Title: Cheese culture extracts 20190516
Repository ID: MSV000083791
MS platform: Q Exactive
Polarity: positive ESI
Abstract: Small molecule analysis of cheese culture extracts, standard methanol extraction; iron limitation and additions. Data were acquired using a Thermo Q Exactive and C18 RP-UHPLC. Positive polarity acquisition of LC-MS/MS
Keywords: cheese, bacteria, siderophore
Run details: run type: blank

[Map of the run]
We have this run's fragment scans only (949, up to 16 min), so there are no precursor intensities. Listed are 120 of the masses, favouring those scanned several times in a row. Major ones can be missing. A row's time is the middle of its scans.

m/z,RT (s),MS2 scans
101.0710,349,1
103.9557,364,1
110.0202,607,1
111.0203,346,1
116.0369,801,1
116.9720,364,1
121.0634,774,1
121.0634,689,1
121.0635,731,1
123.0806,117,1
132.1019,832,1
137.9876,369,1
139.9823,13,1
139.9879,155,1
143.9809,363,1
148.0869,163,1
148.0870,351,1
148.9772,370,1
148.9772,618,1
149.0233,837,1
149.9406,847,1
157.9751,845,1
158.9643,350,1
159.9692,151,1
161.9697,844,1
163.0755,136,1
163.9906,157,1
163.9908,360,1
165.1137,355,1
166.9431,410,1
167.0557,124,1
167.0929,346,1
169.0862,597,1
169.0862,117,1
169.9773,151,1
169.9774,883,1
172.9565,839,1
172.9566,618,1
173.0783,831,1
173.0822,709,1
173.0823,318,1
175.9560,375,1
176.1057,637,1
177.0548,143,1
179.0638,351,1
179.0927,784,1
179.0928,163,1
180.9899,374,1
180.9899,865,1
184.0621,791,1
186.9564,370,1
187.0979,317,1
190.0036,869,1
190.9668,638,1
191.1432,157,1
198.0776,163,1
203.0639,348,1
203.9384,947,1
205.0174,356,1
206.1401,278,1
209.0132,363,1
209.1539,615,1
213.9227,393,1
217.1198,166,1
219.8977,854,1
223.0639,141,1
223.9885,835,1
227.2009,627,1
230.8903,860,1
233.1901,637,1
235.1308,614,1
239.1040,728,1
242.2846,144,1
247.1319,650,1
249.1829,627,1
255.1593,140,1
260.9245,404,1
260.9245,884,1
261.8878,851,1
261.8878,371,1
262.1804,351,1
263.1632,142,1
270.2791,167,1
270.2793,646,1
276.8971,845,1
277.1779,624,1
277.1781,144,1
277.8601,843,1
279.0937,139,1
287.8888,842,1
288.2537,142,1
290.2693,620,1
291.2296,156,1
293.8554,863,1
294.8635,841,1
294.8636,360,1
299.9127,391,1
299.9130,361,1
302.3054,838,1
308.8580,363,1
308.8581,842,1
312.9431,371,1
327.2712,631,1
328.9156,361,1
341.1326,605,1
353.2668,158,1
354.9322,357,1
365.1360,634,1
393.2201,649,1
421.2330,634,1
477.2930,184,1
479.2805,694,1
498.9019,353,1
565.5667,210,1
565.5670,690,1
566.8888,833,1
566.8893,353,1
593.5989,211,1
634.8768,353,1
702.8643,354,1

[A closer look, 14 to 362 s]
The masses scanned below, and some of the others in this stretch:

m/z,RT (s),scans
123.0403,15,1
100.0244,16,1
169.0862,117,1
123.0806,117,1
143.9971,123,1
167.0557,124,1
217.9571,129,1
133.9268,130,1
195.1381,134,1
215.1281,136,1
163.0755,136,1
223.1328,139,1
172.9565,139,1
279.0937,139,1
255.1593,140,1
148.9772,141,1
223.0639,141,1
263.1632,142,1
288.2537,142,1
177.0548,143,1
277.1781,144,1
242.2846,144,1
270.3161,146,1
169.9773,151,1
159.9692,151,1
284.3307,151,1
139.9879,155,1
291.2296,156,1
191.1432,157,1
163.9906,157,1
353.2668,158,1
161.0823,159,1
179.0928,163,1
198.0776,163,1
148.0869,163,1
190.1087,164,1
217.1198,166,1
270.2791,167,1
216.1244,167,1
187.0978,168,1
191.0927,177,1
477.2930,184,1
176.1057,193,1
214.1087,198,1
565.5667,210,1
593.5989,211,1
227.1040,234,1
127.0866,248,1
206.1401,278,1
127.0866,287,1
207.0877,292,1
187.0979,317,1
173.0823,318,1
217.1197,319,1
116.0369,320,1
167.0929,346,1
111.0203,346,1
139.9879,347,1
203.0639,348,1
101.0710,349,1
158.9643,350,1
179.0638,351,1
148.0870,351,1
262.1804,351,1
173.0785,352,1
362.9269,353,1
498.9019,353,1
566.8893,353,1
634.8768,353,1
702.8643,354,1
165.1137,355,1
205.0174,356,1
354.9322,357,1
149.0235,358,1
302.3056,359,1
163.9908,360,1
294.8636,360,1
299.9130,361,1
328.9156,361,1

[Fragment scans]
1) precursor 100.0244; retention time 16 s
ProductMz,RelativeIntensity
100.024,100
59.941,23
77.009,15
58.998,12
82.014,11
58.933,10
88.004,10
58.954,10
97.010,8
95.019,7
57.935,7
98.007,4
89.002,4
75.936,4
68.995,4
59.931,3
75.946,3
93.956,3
Neutral losses: H2O to 82.014. Formula: undetermined. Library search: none.

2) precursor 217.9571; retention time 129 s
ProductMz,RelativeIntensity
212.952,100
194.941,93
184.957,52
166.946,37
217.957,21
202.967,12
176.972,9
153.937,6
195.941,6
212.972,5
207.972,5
Likely inorganic or metal-containing ion. (p = 0.80)

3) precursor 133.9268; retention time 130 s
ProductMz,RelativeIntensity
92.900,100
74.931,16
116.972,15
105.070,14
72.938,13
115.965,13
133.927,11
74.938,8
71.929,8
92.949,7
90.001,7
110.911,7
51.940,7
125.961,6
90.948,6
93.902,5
Likely inorganic or metal-containing ion. (p = 0.80)

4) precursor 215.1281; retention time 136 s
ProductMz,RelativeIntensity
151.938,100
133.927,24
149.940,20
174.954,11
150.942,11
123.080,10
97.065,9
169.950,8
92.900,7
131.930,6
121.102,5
Tentative composition C11H19O4+. This ion alone may not settle the call. Much of the strong signal is not assigned to this ion.

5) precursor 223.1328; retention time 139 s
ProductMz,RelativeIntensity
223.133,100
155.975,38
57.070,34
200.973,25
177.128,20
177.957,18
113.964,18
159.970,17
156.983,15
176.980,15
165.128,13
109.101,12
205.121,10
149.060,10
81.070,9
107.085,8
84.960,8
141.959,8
C13H19O3+; most likely C13H18O3 as [M+H]+. No structure assigned.

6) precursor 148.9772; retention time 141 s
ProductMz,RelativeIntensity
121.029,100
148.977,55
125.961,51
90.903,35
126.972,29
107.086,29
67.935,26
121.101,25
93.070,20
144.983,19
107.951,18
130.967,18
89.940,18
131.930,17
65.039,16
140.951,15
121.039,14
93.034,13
Likely inorganic or metal-containing ion. (p = 0.80)

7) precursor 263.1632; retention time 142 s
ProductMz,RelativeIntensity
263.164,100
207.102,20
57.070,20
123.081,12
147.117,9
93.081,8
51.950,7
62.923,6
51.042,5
Neutral losses: C4H8 to 207.102. Fragments with one fitting formula: 147.117 C11H15+, 123.081 C8H11O+, 57.070 C4H9+. Formula: undetermined. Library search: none.

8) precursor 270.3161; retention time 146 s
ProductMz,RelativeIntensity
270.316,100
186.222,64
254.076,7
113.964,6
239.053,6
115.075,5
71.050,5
Ion formula C18H40N+; adduct and structure open. (p = 0.97).
Peak formulas, by exact mass:
- 186.222: C12H28N+ (C6H12 lost)
- 270.316: precursor

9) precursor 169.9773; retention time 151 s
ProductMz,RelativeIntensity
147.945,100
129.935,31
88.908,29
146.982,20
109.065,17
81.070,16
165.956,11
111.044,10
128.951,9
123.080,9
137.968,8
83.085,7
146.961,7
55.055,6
Likely inorganic or metal-containing ion. (p = 0.80)

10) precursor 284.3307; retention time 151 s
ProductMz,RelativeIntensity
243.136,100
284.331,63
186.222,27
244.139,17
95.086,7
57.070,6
Fragments with one fitting formula: 57.070 C4H9+. Formula: undetermined. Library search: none.

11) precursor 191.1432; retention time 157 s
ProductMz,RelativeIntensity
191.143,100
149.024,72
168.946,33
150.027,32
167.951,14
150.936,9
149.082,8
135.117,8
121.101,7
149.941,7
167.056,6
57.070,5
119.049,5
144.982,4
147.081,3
Tentative composition C13H19O+. This spectrum alone may not be enough to confirm it. Much of the strong signal is not assigned to this ion.

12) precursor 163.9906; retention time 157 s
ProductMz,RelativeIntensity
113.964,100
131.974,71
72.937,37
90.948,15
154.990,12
Likely inorganic or metal-containing ion. (p = 0.80)

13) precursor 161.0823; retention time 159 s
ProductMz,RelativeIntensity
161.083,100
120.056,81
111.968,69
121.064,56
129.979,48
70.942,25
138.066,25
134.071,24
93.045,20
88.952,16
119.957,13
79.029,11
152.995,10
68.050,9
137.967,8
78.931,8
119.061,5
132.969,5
Ion formula C8H9N4+; adduct and structure open.

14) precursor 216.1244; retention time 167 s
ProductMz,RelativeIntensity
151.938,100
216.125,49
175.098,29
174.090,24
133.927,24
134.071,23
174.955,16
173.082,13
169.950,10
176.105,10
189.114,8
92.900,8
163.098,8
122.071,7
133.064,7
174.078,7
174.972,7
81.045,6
Tentative composition C11H14N5+.

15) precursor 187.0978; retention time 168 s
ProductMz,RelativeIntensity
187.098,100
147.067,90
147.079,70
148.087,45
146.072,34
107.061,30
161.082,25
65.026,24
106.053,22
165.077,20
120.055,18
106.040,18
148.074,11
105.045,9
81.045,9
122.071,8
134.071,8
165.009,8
Tentative composition C10H11N4+. (p = 0.65).
Peak formulas, by exact mass:
- 65.026: C4H3N+•
- 81.045: C4H5N2+
- 105.045: C6H5N2+ (C4H6N2 lost)
- 106.040: C5H4N3+ (C5H7N lost)
- 106.053: C6H6N2+•
- 107.061: C6H7N2+ (C4H4N2 lost)
- 120.055: C6H6N3+ (C4H5N lost)
- 122.071: C6H8N3+ (C4H3N lost)
- 134.071: C7H8N3+ (C3H3N lost)
- 146.072: C8H8N3+ (C2H3N lost)
- 147.067: C7H7N4+ (C3H4 lost)
- 147.079: C8H9N3+•
- 148.074: C7H8N4+•
- 148.087: C8H10N3+ (C2HN lost)
- 161.082: C8H9N4+ (C2H2 lost)
- 187.098: precursor

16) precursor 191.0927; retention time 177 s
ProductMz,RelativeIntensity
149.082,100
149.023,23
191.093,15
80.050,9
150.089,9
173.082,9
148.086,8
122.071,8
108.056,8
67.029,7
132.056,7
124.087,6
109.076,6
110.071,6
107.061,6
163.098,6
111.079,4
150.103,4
C9H11N4O+; most likely C9H10N4O as [M+H]+. No structure assigned. (p = 0.76).
Peak formulas, by exact mass:
- 67.029: C3H3N2+
- 80.050: C5H6N+
- 107.061: C6H7N2+ (C3H4N2O lost)
- 108.056: C5H6N3+ (C4H5NO lost)
- 109.076: C6H9N2+ (C3H2N2O lost)
- 110.071: C5H8N3+ (C4H3NO lost)
- 122.071: C6H8N3+ (C3H3NO lost)
- 124.087: C6H10N3+ (C3HNO lost)
- 132.056: C7H6N3+ (C2H5NO lost)
- 148.086: C8H10N3+ (HNCO lost)
- 149.082: C7H9N4+ (C2H2O lost)
- 163.098: C8H11N4+ (CO lost)
- 173.082: C9H9N4+ (H2O lost)
- 191.093: precursor

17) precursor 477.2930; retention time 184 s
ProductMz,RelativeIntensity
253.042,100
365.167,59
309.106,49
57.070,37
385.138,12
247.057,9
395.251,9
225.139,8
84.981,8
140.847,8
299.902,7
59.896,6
Tentative composition C28H43FO3P+. (p = 0.62).
Ranked candidates for C28H42FO3P [M+H]+:
- CC(C)(C)c1ccc(OP(=O)(F)Oc2ccc(C(C)(C)C)cc2C(C)(C)C)c(C(C)(C)C)c1 (0.30)
- none of these (0.70)
Peak formulas, by exact mass:
- 57.070: C4H9+
- 309.106: C16H19FO3P+
- 365.167: C20H27FO3P+

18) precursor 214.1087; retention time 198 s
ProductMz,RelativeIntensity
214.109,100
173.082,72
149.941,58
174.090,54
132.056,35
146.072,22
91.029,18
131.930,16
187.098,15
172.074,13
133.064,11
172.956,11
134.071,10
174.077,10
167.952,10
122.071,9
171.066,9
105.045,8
Ion formula C11H12N5+; adduct and structure open. This scan alone may not settle the call. (p = 0.98).
Peak formulas, by exact mass:
- 91.029: C5H3N2+
- 105.045: C6H5N2+
- 122.071: C6H8N3+ (C5H4N2 lost)
- 132.056: C7H6N3+ (C4H6N2 lost)
- 133.064: C7H7N3+•
- 134.071: C7H8N3+ (C4H4N2 lost)
- 146.072: C8H8N3+ (C3H4N2 lost)
- 172.074: C9H8N4+•
- 173.082: C9H9N4+ (C2H3N lost)
- 174.077: C8H8N5+ (C3H4 lost)
- 174.090: C9H10N4+•
- 187.098: C10H11N4+ (HCN lost)
- 214.109: precursor

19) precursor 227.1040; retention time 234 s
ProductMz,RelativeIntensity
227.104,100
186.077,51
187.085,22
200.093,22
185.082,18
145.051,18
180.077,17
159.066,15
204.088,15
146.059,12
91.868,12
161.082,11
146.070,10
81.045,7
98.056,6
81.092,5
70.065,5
Tentative composition C11H11N6+. (p = 0.80).
Peak formulas, by exact mass:
- 81.045: C4H5N2+
- 145.051: C7H5N4+ (C4H6N2 lost)
- 146.059: C7H6N4+•
- 159.066: C8H7N4+ (C3H4N2 lost)
- 161.082: C8H9N4+ (C3H2N2 lost)
- 185.082: C10H9N4+ (CH2N2 lost)
- 186.077: C9H8N5+ (C2H3N lost)
- 187.085: C9H9N5+•
- 200.093: C10H10N5+ (HCN lost)
- 227.104: precursor

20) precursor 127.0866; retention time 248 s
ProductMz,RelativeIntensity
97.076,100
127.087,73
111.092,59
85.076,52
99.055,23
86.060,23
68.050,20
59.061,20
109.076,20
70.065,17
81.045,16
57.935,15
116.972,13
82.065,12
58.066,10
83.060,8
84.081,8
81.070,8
Ion formula C6H11N2O+; adduct and structure open. (p = 1.00).
Peak formulas, by exact mass:
- 58.066: C3H8N+ (C3H3NO lost)
- 59.061: C2H7N2+ (C4H4O lost)
- 68.050: C4H6N+ (C2H5NO lost)
- 70.065: C4H8N+ (C2H3NO lost)
- 81.045: C4H5N2+ (C2H6O lost)
- 82.065: C5H8N+ (CH3NO lost)
- 83.060: C4H7N2+ (C2H4O lost)
- 84.081: C5H10N+ (HNCO lost)
- 85.076: C4H9N2+ (C2H2O lost)
- 86.060: C4H8NO+ (C2H3N lost)
- 97.076: C5H9N2+ (CH2O lost)
- 99.055: C4H7N2O+ (C2H4 lost)
- 109.076: C6H9N2+ (H2O lost)
- 127.087: precursor

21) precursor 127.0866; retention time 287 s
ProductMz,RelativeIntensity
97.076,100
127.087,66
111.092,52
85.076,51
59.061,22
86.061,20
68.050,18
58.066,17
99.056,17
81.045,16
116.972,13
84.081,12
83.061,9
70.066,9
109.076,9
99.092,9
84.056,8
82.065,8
Ion formula C6H11N2O+; adduct and structure open. (p = 1.00).
Peak formulas, by exact mass:
- 58.066: C3H8N+ (C3H3NO lost)
- 59.061: C2H7N2+ (C4H4O lost)
- 68.050: C4H6N+ (C2H5NO lost)
- 70.066: C4H8N+ (C2H3NO lost)
- 81.045: C4H5N2+ (C2H6O lost)
- 82.065: C5H8N+ (CH3NO lost)
- 83.061: C4H7N2+ (C2H4O lost)
- 84.081: C5H10N+ (HNCO lost)
- 85.076: C4H9N2+ (C2H2O lost)
- 86.061: C4H8NO+ (C2H3N lost)
- 97.076: C5H9N2+ (CH2O lost)
- 99.056: C4H7N2O+ (C2H4 lost)
- 99.092: C5H11N2+ (CO lost)
- 109.076: C6H9N2+ (H2O lost)
- 127.087: precursor

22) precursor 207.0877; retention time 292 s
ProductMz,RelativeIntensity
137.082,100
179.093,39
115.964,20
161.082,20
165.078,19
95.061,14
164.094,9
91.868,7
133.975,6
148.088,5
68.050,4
Ion formula C9H11N4O2+; adduct and structure open. (p = 0.99).
Peak formulas, by exact mass:
- 68.050: C4H6N+
- 95.061: C5H7N2+
- 137.082: C6H9N4+ (C3H2O2 lost)
- 161.082: C8H9N4+ (CH2O2 lost)
- 165.078: C7H9N4O+ (C2H2O lost)
- 179.093: C8H11N4O+ (CO lost)

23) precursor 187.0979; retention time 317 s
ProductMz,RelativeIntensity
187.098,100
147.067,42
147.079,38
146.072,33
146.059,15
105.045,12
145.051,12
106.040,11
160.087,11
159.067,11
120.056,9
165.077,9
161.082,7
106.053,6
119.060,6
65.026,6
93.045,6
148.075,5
Tentative composition C10H11N4+. (p = 0.65).
Peak formulas, by exact mass:
- 65.026: C4H3N+•
- 93.045: C5H5N2+ (C5H6N2 lost)
- 105.045: C6H5N2+ (C4H6N2 lost)
- 106.040: C5H4N3+ (C5H7N lost)
- 106.053: C6H6N2+•
- 119.060: C7H7N2+ (C3H4N2 lost)
- 120.056: C6H6N3+ (C4H5N lost)
- 145.051: C7H5N4+ (C3H6 lost)
- 146.059: C7H6N4+•
- 146.072: C8H8N3+ (C2H3N lost)
- 147.067: C7H7N4+ (C3H4 lost)
- 147.079: C8H9N3+•
- 159.067: C8H7N4+ (C2H4 lost)
- 160.087: C9H10N3+ (HCN lost)
- 161.082: C8H9N4+ (C2H2 lost)
- 187.098: precursor

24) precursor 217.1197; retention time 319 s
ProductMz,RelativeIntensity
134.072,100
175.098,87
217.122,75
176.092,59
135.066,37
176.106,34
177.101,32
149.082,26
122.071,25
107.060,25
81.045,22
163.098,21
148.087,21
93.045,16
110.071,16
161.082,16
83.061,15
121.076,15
Tentative composition C10H13N6+. (p = 0.74).
Peak formulas, by exact mass:
- 81.045: C4H5N2+
- 83.061: C4H7N2+
- 93.045: C5H5N2+
- 107.060: C6H7N2+
- 110.071: C5H8N3+
- 121.076: C7H9N2+ (C3H4N4 lost)
- 122.071: C6H8N3+ (C4H5N3 lost)
- 134.072: C7H8N3+ (C3H5N3 lost)
- 135.066: C6H7N4+ (C4H6N2 lost)
- 148.087: C8H10N3+ (C2H3N3 lost)
- 149.082: C7H9N4+ (C3H4N2 lost)
- 161.082: C8H9N4+ (C2H4N2 lost)
- 163.098: C8H11N4+ (C2H2N2 lost)
- 175.098: C9H11N4+ (CH2N2 lost)
- 176.106: C9H12N4+•
- 177.101: C8H11N5+•
- 217.122: precursor

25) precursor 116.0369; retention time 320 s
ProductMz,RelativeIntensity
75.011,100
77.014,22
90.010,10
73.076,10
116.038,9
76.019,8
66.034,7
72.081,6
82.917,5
Formula: undetermined. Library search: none.

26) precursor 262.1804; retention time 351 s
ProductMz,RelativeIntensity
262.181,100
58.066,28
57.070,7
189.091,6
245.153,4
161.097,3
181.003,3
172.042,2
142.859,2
Ion formula C16H24NO2+; adduct and structure open. (p = 1.00).
Peak formulas, by exact mass:
- 57.070: C4H9+
- 58.066: C3H8N+
- 161.097: C11H13O+
- 189.091: C12H13O2+ (C4H11N lost)
- 245.153: C16H21O2+ (NH3 lost)
- 262.181: precursor

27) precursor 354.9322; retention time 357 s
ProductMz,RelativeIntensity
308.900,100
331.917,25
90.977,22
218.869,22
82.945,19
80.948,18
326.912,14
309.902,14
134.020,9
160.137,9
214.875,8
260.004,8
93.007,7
Likely inorganic or metal-containing ion. (p = 0.80)

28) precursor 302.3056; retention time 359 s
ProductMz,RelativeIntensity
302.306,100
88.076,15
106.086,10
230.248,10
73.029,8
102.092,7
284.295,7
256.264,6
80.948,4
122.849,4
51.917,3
Ion formula C18H40NO2+; adduct and structure open. (p = 1.00).
Peak formulas, by exact mass:
- 73.029: C3H5O2+
- 230.248: C14H32NO+ (C4H8O lost)
- 256.264: C16H34NO+ (C2H6O lost)
- 284.295: C18H38NO+ (H2O lost)
- 302.306: precursor

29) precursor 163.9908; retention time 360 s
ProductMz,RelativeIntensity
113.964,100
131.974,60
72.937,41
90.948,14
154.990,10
Likely inorganic or metal-containing ion. (p = 0.80)

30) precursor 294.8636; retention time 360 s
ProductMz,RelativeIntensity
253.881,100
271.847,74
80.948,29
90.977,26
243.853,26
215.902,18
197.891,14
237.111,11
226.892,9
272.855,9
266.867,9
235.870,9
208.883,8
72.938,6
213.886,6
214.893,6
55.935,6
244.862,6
Likely inorganic or metal-containing ion. (p = 0.80)

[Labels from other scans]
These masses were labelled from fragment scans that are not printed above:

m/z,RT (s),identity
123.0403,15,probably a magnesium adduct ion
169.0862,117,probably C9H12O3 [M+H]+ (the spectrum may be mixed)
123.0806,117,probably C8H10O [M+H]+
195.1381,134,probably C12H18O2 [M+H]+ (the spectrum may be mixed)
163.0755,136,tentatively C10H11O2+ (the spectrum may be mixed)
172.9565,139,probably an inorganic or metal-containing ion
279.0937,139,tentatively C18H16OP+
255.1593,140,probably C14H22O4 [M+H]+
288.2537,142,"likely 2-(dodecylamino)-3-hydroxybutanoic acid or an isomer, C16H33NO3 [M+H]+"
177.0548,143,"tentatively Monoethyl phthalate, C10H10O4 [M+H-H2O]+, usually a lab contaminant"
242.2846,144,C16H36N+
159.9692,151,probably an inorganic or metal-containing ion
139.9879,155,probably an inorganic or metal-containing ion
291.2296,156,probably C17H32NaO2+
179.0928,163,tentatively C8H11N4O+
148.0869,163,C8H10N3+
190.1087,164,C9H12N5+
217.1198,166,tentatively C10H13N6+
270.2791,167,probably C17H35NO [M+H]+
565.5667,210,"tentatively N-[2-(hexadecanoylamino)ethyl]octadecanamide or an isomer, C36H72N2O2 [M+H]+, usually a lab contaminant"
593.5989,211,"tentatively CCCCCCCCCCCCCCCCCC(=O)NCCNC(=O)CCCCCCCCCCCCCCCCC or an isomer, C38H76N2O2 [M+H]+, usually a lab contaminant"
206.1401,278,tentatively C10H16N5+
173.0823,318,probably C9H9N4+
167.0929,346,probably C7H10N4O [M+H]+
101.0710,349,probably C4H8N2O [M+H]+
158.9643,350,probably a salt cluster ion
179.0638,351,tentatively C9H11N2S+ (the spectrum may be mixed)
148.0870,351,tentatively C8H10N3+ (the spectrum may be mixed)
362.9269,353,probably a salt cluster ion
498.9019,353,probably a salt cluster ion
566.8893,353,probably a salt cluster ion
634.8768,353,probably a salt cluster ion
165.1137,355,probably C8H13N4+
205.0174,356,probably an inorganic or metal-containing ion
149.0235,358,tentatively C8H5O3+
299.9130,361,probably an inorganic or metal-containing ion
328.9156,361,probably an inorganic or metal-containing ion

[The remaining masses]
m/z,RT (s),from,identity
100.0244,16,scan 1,unknown
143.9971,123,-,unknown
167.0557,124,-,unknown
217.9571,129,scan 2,probably an inorganic or metal-containing ion
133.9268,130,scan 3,probably an inorganic or metal-containing ion
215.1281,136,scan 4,tentatively C11H19O4+ (the spectrum may be mixed)
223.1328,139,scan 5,probably C13H18O3 [M+H]+
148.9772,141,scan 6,probably an inorganic or metal-containing ion
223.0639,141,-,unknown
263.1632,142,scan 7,unknown
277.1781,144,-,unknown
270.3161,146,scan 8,C18H40N+
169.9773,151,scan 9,probably an inorganic or metal-containing ion
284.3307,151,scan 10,unknown
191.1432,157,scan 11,tentatively C13H19O+ (the spectrum may be mixed)
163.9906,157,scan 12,probably an inorganic or metal-containing ion
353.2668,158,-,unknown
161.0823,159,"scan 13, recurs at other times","probably C8H9N4+ (perhaps background, or a peak's tail)"
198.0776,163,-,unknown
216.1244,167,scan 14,tentatively C11H14N5+
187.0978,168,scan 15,tentatively C10H11N4+
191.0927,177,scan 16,probably C9H10N4O [M+H]+
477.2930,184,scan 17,tentatively C28H43FO3P+
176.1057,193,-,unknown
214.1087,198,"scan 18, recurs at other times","probably C11H12N5+ (perhaps background, or a peak's tail)"
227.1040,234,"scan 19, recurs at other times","tentatively C11H11N6+ (perhaps background, or a peak's tail)"
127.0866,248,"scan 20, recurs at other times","C6H11N2O+ (perhaps background, or a peak's tail)"
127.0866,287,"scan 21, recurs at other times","C6H11N2O+ (perhaps background, or a peak's tail)"
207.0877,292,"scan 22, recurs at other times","C9H11N4O2+ (perhaps background, or a peak's tail)"
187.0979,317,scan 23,tentatively C10H11N4+
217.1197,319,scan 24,tentatively C10H13N6+
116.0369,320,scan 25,unknown
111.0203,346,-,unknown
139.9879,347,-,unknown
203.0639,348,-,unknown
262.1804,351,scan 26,C16H24NO2+
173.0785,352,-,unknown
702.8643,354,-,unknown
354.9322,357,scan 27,probably an inorganic or metal-containing ion
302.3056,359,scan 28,C18H40NO2+
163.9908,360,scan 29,probably an inorganic or metal-containing ion
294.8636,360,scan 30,probably an inorganic or metal-containing ion